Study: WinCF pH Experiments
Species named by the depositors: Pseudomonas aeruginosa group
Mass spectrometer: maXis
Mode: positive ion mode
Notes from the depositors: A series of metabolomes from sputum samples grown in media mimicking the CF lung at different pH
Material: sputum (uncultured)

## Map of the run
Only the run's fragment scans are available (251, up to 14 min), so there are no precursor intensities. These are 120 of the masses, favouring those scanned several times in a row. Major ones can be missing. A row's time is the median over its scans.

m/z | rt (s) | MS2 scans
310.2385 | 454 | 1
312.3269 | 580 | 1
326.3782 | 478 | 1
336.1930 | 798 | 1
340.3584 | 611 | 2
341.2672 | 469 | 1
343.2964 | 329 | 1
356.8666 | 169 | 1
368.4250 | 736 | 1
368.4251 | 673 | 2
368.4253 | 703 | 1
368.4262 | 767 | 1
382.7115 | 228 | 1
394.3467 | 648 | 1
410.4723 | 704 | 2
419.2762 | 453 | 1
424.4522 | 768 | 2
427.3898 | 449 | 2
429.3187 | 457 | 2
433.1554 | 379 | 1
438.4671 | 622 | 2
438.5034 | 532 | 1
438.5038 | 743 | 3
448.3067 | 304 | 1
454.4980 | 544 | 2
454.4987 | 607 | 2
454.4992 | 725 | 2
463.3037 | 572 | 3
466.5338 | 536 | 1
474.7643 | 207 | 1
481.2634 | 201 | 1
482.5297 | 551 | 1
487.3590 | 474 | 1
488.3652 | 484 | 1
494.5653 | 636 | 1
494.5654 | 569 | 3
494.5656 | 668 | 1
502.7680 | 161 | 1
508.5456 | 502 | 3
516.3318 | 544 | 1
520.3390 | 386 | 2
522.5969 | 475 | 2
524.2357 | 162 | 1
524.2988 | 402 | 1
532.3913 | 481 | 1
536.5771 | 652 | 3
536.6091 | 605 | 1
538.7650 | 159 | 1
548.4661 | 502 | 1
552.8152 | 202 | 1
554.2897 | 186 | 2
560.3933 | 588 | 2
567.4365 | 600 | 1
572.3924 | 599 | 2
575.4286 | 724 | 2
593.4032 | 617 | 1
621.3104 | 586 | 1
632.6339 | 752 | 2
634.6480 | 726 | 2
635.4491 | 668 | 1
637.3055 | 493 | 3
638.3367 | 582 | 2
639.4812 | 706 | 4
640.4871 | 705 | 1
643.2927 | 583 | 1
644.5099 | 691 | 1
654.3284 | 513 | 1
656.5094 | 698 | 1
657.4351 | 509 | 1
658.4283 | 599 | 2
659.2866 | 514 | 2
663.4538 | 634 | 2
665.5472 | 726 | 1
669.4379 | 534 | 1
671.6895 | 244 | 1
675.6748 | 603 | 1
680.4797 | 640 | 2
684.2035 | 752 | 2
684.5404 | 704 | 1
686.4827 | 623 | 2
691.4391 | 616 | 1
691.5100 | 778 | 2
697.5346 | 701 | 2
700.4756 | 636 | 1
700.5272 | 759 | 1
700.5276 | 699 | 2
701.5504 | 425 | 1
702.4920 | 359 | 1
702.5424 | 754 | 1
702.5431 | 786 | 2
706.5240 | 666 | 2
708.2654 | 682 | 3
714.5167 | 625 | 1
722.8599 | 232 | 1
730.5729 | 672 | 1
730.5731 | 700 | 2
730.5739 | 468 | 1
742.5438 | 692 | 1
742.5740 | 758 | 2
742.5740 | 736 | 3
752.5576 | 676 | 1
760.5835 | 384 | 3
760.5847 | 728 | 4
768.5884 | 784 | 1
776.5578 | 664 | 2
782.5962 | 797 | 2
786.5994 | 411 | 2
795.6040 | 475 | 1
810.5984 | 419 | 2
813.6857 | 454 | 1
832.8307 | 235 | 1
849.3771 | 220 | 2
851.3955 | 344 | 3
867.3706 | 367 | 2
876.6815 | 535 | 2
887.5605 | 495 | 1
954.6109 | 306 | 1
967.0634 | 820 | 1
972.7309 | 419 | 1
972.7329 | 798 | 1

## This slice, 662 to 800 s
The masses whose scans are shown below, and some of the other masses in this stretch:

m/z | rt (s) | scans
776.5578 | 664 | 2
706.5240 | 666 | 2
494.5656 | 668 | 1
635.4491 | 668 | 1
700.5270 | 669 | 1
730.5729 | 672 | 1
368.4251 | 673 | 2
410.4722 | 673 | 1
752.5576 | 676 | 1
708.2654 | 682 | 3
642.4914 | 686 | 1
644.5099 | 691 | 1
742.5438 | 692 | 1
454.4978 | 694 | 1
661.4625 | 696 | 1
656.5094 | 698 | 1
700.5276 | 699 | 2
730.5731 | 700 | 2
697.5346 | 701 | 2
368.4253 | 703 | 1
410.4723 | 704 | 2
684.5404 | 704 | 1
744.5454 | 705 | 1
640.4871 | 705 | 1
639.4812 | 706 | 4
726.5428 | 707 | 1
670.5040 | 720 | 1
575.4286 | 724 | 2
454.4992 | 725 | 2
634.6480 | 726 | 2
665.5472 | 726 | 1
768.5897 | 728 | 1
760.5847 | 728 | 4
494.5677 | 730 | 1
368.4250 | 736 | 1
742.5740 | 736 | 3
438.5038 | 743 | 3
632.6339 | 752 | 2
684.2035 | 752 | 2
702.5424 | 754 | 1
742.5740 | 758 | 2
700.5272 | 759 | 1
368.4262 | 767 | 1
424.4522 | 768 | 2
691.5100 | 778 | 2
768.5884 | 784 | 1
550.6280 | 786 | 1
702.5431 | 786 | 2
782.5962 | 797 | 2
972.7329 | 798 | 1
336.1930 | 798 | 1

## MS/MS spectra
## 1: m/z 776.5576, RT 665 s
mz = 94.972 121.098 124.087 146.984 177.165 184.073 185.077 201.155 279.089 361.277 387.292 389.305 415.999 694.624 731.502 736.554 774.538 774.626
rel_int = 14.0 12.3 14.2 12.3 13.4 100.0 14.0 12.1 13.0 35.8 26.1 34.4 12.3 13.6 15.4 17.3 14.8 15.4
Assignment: Best ion formula, uncertain: C45H79NO7P+.
Peak assignments:
146.984 = C4H4O4P+
184.073 = C5H15NO4P+
279.089 = C17H13NO3+•
361.277 = C26H35N+•
387.292 = C28H37N+•
389.305 = C25H41O3+
731.502 = C43H72O7P+ loss of C2H7N

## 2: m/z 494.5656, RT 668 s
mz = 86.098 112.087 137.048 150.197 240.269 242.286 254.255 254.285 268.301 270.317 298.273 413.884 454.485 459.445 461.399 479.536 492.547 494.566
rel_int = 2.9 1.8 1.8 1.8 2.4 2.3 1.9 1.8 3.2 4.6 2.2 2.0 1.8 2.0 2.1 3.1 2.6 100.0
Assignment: Best ion formula, uncertain: C34H72N+.

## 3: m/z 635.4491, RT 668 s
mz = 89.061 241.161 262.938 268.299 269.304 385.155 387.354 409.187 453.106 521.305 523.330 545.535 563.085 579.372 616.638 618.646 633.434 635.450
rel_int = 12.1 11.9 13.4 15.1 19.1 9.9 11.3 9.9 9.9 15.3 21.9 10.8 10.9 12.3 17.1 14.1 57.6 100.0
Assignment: Best ion formula, uncertain: C35H64NaO8+. This ion alone may not settle the call.

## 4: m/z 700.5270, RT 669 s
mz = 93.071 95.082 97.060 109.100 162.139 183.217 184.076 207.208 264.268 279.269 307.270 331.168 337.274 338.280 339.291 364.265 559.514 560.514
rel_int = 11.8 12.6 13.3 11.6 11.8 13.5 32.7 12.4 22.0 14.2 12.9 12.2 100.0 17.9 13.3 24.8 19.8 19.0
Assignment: Composition C39H75NO7P+; not identified further. Confidence 0.98. Likely class: Glycerophospholipids.
Peak assignments:
184.076 = C12H10NO+
264.268 = C18H34N+
279.269 = C19H35O+
337.274 = C21H37O3+
364.265 = C25H34NO+
560.514 = C33H71NO3P+ loss of C6H4O4

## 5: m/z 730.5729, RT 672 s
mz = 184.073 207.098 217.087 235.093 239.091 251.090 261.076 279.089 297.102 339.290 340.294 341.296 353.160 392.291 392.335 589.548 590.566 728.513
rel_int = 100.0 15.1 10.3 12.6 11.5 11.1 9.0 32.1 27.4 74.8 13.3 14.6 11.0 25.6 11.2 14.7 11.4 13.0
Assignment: Best ion formula, uncertain: C41H81NO7P+. Confidence 0.78. Likely class: Glycerophospholipids.
Peak assignments:
184.073 = C5H15NO4P+
217.087 = C13H13O3+
339.290 = C21H39O3+
392.291 = C20H43NO4P+
590.566 = C35H77NO3P+ loss of C6H4O4

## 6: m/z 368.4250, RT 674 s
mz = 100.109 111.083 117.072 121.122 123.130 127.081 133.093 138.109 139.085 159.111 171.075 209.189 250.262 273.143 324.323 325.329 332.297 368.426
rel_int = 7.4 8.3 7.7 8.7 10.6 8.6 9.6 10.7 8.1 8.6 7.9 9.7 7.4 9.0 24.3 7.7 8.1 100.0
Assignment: Best ion formula, uncertain: C25H54N+.

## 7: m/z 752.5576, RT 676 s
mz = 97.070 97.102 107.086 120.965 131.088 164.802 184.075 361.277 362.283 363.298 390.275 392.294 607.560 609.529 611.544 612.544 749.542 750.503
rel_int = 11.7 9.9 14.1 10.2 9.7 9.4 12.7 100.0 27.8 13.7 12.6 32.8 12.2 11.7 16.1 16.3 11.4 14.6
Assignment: Composition C43H79NO7P+; not identified further. Confidence 0.90. Likely class: Glycerophospholipids.
Peak assignments:
97.102 = C7H13+
107.086 = C8H11+
361.277 = C26H35N+•
390.275 = C20H41NO4P+
612.544 = C37H75NO3P+ loss of C6H4O4

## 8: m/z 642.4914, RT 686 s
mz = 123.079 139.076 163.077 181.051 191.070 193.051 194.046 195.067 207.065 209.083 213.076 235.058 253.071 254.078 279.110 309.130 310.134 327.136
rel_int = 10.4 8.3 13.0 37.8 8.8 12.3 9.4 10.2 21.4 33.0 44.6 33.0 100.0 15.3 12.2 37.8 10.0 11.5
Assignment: Best ion formula, uncertain: C36H68NO8+. Confidence 0.79.
Peak assignments:
139.076 = C8H11O2+
181.051 = C12H7NO+•
191.070 = C11H11O3+
193.051 = C13H7NO+•
195.067 = C13H9NO+•
207.065 = C11H11O4+
209.083 = C14H11NO+•
213.076 = C10H13O5+
253.071 = C12H13O6+
254.078 = C12H14O6+•
279.110 = C14H17NO5+•

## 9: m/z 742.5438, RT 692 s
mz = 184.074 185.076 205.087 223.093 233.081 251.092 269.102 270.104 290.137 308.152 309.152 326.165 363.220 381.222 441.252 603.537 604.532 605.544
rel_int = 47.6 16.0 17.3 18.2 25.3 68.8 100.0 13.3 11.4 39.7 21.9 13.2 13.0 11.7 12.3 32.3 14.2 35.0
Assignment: Best ion formula, uncertain: C41H77NO8P+. A better scan would help confirm this. Confidence 0.71.
Peak assignments:
184.074 = C5H15NO4P+
205.087 = C12H13O3+
233.081 = C13H13O4+
251.092 = C13H15O5+
308.152 = C17H25O3P+•
363.220 = C24H29NO2+•
381.222 = C28H29O+
603.537 = C39H71O4+ loss of C2H6NO4P
604.532 = C38H70NO4+ loss of C3H7O4P

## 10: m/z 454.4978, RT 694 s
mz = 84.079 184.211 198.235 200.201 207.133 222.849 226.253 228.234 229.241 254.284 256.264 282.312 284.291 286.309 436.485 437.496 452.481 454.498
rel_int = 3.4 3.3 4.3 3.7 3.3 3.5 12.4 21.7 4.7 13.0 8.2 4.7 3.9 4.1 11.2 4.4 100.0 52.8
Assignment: Ion C30H64NO+, likely [M+H]+ of C30H63NO; structure open.

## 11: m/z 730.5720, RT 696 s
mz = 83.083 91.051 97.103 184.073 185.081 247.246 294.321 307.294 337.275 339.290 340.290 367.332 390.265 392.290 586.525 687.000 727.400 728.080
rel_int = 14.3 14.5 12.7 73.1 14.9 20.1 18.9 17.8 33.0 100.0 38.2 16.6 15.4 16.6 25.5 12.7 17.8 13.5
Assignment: Best ion formula, uncertain: C41H81NO7P+. Confidence 0.79. Likely class: Glycerophospholipids.
Peak assignments:
184.073 = C5H15NO4P+
185.081 = C9H13O4+
337.275 = C21H37O3+
339.290 = C21H39O3+
390.265 = C23H36NO4+
392.290 = C20H43NO4P+

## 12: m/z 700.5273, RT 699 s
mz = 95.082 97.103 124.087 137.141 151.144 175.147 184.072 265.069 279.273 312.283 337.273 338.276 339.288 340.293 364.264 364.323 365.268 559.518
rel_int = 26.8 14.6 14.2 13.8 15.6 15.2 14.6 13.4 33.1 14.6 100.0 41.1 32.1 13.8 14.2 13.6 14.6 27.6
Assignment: Composition C39H75NO7P+; not identified further. Confidence 0.97. Likely class: Glycerophospholipids.
Peak assignments:
175.147 = C13H19+
184.072 = C5H15NO4P+
337.273 = C21H37O3+
339.288 = C21H39O3+
364.264 = C25H34NO+
365.268 = C22H37O4+
559.518 = C34H72O3P+ loss of C5H3NO4

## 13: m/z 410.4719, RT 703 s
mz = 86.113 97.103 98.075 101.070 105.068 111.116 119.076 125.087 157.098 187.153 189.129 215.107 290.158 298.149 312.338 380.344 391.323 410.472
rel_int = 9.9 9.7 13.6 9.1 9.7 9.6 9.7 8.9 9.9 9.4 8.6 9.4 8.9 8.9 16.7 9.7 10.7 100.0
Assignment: Best ion formula, uncertain: C28H60N+. A better scan would help confirm this.

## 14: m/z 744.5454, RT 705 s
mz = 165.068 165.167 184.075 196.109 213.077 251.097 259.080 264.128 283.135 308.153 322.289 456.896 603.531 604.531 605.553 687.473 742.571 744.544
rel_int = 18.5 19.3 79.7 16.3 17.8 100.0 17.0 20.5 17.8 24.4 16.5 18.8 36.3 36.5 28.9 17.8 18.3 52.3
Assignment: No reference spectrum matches. No formula scored well.

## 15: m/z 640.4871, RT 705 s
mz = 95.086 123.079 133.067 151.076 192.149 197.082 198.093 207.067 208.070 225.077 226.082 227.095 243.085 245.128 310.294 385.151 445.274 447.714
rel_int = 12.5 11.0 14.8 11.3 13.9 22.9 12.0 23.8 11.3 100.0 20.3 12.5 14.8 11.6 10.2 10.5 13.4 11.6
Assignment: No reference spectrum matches. No formula scored well. Low-mass fragments fit 95.086 C7H11+.

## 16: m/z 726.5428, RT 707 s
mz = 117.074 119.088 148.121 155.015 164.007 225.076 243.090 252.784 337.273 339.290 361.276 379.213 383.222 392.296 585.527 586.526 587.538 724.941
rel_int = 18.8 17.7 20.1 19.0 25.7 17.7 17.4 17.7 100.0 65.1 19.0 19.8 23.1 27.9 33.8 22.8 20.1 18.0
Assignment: Best ion formula, uncertain: C41H77NO7P+. Confidence 0.81. Likely class: Glycerophospholipids.
Peak assignments:
243.090 = C14H13NO3+•
337.273 = C21H37O3+
339.290 = C21H39O3+
361.276 = C26H35N+•
383.222 = C24H31O4+
392.296 = C27H38NO+
585.527 = C39H69O3+ loss of C2H8NO4P
587.538 = C39H71O3+ loss of C2H6NO4P

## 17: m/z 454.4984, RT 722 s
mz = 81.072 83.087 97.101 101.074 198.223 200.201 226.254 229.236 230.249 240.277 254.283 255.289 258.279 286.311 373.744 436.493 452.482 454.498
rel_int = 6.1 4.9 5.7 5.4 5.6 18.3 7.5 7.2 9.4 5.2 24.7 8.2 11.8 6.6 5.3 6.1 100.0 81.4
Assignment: Composition C30H64NO+; not identified further.

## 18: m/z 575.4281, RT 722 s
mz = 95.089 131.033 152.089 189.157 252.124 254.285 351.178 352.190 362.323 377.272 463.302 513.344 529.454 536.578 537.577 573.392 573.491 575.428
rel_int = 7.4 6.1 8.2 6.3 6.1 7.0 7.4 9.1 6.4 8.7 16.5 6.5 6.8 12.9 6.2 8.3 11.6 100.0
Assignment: Best ion formula, uncertain: C33H60NaO6+. A better scan would help confirm this.

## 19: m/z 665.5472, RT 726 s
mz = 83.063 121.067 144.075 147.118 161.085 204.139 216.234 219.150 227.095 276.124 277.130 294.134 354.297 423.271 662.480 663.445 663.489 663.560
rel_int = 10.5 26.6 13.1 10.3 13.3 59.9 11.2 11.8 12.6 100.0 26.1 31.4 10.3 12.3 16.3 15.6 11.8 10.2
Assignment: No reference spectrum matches. No formula scored well. Low-mass fragments fit 147.118 C11H15+.

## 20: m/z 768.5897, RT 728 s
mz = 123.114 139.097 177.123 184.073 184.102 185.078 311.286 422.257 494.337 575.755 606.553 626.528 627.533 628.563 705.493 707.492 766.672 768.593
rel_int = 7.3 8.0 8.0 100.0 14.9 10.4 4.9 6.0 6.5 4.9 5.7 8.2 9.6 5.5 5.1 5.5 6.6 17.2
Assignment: ether phosphatidylcholine; PC O-36:4; C44H82NO7P; [M+H]+. Only the total of carbons and double bonds is known.
Peak assignments:
184.073 = C5H15NO4P+
626.528 = C37H73NO4P+ loss of C7H10O3
627.533 = C41H71O4+
768.593 = precursor

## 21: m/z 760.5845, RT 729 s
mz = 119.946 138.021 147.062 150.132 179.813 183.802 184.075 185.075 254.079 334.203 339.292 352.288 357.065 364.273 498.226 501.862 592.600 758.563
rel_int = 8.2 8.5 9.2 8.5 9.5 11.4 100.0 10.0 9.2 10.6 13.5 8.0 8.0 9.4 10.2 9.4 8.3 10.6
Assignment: PC 34:1, C42H82NO8P, [M+H]+; phosphatidylcholine by its class-specific fragments.
Peak assignments:
184.075 = C12H10NO+
334.203 = C19H28NO4+
339.292 = C24H37N+•
592.600 = C39H78NO2+ loss of C3H5O6P

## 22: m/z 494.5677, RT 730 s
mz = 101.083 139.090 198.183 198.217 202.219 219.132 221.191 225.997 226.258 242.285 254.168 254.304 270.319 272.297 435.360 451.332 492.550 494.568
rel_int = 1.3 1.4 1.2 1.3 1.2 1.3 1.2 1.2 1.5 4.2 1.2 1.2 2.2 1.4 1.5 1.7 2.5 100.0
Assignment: Best ion formula, uncertain: C34H72N+. A better scan would help confirm this.

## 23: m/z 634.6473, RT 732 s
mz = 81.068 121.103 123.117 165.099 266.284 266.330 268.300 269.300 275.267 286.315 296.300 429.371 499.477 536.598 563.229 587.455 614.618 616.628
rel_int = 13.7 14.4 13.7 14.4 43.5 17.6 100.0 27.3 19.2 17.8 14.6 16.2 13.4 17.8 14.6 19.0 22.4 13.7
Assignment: Best ion formula, uncertain: C42H84NO2+. A better scan would help confirm this. Much of the strong signal is not assigned to this ion.

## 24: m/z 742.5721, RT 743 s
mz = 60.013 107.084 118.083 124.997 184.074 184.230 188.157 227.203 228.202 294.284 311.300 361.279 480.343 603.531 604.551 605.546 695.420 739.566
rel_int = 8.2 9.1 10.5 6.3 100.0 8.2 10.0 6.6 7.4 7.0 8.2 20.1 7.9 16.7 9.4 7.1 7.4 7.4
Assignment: Lipid: PC O-34:3 (C42H80NO7P, [M+H]+).
Peak assignments:
107.084 = C8H11+
184.074 = C5H15NO4P+
480.343 = C24H51NO6P+
603.531 = C39H71O4+ loss of C3H10NO3P
605.546 = C39H73O4+ loss of C3H8NO3P

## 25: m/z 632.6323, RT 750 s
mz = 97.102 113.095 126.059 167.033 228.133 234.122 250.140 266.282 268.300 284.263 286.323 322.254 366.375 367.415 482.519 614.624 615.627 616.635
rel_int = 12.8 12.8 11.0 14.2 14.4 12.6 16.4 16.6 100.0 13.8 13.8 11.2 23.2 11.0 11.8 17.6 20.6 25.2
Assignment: Best ion formula, uncertain: C42H82NO2+.

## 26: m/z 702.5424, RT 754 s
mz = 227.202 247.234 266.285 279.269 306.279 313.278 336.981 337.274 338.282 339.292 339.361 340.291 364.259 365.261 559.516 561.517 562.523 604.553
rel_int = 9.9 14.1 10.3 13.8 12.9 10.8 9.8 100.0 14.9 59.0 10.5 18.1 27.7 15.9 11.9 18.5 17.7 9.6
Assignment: Composition C39H77NO7P+; not identified further. Confidence 0.98. Likely class: Glycerophospholipids.
Peak assignments:
227.202 = C14H27O2+
266.285 = C18H36N+
279.269 = C19H35O+
306.279 = C20H36NO+
313.278 = C22H35N+•
337.274 = C21H37O3+
339.292 = C24H37N+•
339.361 = C23H47O+
364.259 = C18H39NO4P+

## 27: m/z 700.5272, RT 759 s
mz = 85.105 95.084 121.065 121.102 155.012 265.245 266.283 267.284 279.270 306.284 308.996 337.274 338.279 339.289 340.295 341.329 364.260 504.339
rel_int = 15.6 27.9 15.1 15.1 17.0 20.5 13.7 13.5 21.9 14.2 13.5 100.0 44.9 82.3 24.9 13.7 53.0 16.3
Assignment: Tentatively the lipid PE O-34:3 (C39H74NO7P, [M+H]+). Confidence 0.51.
Peak assignments:
121.065 = C8H9O+
266.283 = C18H36N+
337.274 = C21H37O3+
339.289 = C21H39O3+
364.260 = C18H39NO4P+

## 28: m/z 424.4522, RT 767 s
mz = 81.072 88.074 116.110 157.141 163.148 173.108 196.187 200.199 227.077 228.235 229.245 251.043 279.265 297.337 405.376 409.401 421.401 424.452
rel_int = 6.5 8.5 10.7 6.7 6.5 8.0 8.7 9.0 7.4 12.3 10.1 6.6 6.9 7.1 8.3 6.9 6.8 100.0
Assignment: Best ion formula, uncertain: C28H58NO+. A better scan would help confirm this.

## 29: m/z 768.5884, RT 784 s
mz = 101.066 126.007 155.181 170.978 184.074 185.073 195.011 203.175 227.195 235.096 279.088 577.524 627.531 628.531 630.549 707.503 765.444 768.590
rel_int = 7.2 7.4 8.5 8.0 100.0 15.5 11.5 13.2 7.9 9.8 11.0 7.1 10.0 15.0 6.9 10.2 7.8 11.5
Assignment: [M+H]+ of PC O-36:4, C44H82NO7P (rule-based lipid annotation). Sum composition; the individual chains are not resolved.
Peak assignments:
184.074 = C5H15NO4P+
235.096 = C13H15O4+
627.531 = C41H71O4+
628.531 = C40H70NO4+
768.590 = precursor

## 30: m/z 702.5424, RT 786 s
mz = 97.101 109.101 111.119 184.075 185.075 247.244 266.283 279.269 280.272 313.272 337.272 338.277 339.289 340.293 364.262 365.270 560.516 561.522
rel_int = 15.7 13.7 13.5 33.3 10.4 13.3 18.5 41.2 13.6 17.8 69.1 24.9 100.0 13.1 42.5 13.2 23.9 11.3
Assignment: Composition C39H77NO7P+; not identified further. Confidence 0.99. Likely class: Glycerophospholipids.
Peak assignments:
97.101 = C7H13+
109.101 = C8H13+
266.283 = C18H36N+
279.269 = C19H35O+
313.272 = C19H37O3+
337.272 = C21H37O3+
339.289 = C21H39O3+
365.270 = C22H37O4+
560.516 = C33H71NO3P+ loss of C6H6O4

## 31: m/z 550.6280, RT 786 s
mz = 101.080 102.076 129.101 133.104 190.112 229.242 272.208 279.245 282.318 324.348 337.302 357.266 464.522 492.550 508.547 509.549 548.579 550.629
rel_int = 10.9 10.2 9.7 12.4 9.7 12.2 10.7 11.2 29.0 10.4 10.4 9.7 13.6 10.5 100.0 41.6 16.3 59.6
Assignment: Best ion formula, uncertain: C38H80N+. Much of the strong signal is not assigned to this ion.

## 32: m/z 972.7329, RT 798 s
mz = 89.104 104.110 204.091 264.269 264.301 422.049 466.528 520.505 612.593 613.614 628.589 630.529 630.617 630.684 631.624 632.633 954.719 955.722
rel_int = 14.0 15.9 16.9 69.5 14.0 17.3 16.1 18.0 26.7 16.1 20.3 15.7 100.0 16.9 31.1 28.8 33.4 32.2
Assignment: Ion C54H102NO13+, likely [M+H]+ of C54H101NO13; structure open.

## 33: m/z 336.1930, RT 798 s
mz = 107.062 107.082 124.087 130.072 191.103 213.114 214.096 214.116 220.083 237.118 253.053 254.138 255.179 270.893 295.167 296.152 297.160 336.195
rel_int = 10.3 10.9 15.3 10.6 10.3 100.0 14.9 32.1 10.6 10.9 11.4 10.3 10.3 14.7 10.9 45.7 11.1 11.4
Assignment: Best ion formula, uncertain: C18H22N7+.

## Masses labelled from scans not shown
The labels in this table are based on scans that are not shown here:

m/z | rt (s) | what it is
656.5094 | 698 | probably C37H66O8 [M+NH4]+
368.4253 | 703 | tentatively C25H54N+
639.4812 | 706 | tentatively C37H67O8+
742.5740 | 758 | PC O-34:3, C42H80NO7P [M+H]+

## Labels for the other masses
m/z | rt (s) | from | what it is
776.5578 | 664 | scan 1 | tentatively C45H79NO7P+
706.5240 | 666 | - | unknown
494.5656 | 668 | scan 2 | tentatively C34H72N+
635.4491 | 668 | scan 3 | tentatively C35H64NaO8+
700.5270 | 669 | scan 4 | C39H75NO7P+
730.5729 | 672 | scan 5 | tentatively C41H81NO7P+
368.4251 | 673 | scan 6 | tentatively C25H54N+
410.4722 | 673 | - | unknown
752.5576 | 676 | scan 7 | C43H79NO7P+
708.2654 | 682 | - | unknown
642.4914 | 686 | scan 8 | tentatively C36H68NO8+
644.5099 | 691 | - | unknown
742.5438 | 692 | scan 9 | tentatively C41H77NO8P+
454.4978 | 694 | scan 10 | probably C30H63NO [M+H]+
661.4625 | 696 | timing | probably [M+Na]+ of the molecule that gives 656.5094 (C37H66O8)
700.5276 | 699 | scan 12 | C39H75NO7P+
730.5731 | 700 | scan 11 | tentatively C41H81NO7P+
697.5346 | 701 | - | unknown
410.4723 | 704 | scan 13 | tentatively C28H60N+
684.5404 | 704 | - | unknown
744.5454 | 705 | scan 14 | unknown
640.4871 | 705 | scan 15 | unknown
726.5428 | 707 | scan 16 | tentatively C41H77NO7P+
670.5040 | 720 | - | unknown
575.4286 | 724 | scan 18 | tentatively C33H60NaO6+
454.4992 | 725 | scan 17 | probably C30H64NO+
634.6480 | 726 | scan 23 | tentatively C42H84NO2+ (the spectrum may be mixed)
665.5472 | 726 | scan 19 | unknown
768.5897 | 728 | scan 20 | PC O-36:4, C44H82NO7P [M+H]+
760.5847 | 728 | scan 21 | PC 34:1, C42H82NO8P [M+H]+
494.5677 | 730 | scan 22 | tentatively C34H72N+
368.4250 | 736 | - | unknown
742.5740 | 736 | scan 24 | PC O-34:3, C42H80NO7P [M+H]+
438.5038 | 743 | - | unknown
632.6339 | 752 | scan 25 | tentatively C42H82NO2+
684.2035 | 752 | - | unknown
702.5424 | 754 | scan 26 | C39H77NO7P+
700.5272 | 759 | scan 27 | tentatively PE O-34:3, C39H74NO7P [M+H]+
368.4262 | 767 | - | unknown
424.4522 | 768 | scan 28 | tentatively C28H58NO+
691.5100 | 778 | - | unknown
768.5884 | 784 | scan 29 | PC O-36:4, C44H82NO7P [M+H]+
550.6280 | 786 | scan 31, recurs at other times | tentatively C38H80N+ (the spectrum may be mixed) (perhaps background, or a peak's tail)
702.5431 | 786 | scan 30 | C39H77NO7P+
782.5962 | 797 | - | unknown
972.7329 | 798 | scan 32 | probably C54H101NO13 [M+H]+
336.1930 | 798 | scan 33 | tentatively C18H22N7+

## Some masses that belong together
- At 698 s, 2 masses probably come from one molecule, C37H66O8: 656.5094 [M+NH4]+ and 661.4625 [M+Na]+.